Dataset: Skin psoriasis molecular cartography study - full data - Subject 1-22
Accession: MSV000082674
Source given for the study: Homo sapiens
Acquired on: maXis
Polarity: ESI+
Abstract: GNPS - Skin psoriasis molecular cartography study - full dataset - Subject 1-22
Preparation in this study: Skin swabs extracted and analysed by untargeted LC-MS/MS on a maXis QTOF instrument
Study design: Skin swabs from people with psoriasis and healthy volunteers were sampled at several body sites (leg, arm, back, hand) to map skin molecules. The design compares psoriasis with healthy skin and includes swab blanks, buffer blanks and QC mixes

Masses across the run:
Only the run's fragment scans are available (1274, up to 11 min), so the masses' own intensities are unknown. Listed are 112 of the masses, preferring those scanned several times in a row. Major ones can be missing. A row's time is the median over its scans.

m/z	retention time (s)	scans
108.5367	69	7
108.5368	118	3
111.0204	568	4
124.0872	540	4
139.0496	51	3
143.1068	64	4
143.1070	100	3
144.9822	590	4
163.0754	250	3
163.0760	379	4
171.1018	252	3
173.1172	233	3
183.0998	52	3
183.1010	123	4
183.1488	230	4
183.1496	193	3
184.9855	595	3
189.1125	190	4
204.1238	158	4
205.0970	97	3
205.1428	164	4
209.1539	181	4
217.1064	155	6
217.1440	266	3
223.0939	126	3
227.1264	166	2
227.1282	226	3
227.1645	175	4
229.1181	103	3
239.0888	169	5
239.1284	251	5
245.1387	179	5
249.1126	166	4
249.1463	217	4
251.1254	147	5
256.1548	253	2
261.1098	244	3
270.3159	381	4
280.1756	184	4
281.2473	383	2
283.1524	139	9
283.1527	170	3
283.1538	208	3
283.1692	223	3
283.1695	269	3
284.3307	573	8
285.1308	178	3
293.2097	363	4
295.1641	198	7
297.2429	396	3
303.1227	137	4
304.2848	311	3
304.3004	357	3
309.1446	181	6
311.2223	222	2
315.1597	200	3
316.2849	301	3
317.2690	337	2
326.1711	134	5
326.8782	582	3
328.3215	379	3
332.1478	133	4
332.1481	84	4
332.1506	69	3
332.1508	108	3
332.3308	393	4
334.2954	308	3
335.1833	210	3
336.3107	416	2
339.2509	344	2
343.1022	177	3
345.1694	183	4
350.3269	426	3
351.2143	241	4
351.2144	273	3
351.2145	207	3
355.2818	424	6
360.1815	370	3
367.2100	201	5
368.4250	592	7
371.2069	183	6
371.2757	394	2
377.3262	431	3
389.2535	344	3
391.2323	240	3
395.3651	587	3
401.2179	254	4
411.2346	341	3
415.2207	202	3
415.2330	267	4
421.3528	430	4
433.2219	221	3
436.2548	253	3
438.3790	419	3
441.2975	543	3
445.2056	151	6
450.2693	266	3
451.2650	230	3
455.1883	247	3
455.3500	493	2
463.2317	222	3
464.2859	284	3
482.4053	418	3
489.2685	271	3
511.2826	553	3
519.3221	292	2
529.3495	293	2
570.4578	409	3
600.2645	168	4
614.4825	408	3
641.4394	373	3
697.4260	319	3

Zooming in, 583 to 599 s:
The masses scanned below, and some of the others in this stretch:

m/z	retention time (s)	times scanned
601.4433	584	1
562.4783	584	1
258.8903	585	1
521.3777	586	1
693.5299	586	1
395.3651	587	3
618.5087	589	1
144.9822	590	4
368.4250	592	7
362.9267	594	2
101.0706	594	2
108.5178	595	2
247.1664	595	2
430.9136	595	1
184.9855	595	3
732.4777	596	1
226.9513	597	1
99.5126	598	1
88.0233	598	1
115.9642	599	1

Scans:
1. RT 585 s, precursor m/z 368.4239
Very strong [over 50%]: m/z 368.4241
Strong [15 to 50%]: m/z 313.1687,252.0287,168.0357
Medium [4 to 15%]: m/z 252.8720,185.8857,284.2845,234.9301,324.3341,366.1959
Tentative composition C25H54N+.

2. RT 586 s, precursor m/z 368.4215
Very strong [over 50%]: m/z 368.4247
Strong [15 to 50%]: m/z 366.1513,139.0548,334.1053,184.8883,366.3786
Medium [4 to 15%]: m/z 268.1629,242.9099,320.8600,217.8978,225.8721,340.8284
Tentative composition C25H54N+. This scan alone may not settle the call.

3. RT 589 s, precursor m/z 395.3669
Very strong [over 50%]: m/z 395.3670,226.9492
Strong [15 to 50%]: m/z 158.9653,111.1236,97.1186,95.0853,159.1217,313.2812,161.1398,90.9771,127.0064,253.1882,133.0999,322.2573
Small ions: 161.1398 C6H17N4O+, 95.0853 C7H11+. No formula scored well. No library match.

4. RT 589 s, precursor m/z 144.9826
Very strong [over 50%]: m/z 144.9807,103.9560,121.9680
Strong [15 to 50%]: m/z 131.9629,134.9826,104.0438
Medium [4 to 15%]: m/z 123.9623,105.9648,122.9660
Likely inorganic or metal-containing ion.

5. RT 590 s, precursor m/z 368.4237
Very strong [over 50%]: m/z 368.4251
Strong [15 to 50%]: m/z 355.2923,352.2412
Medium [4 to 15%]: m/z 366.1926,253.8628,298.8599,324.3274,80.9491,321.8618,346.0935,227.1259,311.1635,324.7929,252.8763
Tentative composition C25H54N+. This scan alone may not settle the call. Some main peaks are unassigned, so the spectrum may be mixed.

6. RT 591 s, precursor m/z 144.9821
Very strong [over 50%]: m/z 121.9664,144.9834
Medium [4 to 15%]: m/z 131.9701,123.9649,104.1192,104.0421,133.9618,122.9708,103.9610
Likely inorganic or metal-containing ion.

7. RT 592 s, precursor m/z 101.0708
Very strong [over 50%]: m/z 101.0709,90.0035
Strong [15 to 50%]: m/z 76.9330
Tentative composition C4H9N2O+. This scan alone may not settle the call.

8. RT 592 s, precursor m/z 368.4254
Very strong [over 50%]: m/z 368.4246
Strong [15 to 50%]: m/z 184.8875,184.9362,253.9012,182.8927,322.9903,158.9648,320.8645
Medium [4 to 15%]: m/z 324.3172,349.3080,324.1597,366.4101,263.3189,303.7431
Tentative composition C25H54N+. This scan alone may not settle the call.

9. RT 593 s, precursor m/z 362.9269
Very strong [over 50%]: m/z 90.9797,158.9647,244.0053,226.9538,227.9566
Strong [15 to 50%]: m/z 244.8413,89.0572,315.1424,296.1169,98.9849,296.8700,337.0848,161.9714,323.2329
Likely salt cluster ion. This scan alone may not settle the call.

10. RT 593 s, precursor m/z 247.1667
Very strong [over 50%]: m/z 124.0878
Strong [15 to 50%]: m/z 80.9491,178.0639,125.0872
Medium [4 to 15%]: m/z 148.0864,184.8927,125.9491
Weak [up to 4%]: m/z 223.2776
The ion is C12H19N6+. This scan alone may not settle the call.

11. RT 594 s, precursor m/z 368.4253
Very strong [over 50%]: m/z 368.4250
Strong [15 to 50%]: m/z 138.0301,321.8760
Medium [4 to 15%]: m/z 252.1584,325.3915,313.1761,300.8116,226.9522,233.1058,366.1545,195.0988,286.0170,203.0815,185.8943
Tentative composition C25H54N+. This scan alone may not settle the call. Some main peaks are unassigned, so the spectrum may be mixed.

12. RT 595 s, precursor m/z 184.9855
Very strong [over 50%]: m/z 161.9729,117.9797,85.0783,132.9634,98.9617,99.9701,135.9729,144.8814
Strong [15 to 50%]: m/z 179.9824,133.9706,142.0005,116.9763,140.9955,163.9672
Likely inorganic or metal-containing ion. This scan alone may not settle the call.

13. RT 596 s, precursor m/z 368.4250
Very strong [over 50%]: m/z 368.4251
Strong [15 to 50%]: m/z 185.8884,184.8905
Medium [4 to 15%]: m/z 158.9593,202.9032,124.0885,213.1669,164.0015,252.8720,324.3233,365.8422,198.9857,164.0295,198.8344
Tentative composition C25H54N+.

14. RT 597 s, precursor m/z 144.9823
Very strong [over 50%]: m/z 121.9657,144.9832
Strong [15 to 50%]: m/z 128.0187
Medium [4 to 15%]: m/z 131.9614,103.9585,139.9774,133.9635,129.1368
Likely inorganic or metal-containing ion.

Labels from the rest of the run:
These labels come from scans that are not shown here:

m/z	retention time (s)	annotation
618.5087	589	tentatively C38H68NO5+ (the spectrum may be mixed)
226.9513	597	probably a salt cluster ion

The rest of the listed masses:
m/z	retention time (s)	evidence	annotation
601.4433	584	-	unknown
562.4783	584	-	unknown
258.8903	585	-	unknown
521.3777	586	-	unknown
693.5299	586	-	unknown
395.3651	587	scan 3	unknown
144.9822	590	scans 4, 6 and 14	probably an inorganic or metal-containing ion
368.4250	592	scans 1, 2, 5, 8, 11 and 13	tentatively C25H54N+
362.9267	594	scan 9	probably a salt cluster ion
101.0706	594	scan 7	tentatively C4H9N2O+
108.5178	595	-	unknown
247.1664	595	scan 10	probably C12H19N6+
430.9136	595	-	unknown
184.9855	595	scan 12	probably an inorganic or metal-containing ion
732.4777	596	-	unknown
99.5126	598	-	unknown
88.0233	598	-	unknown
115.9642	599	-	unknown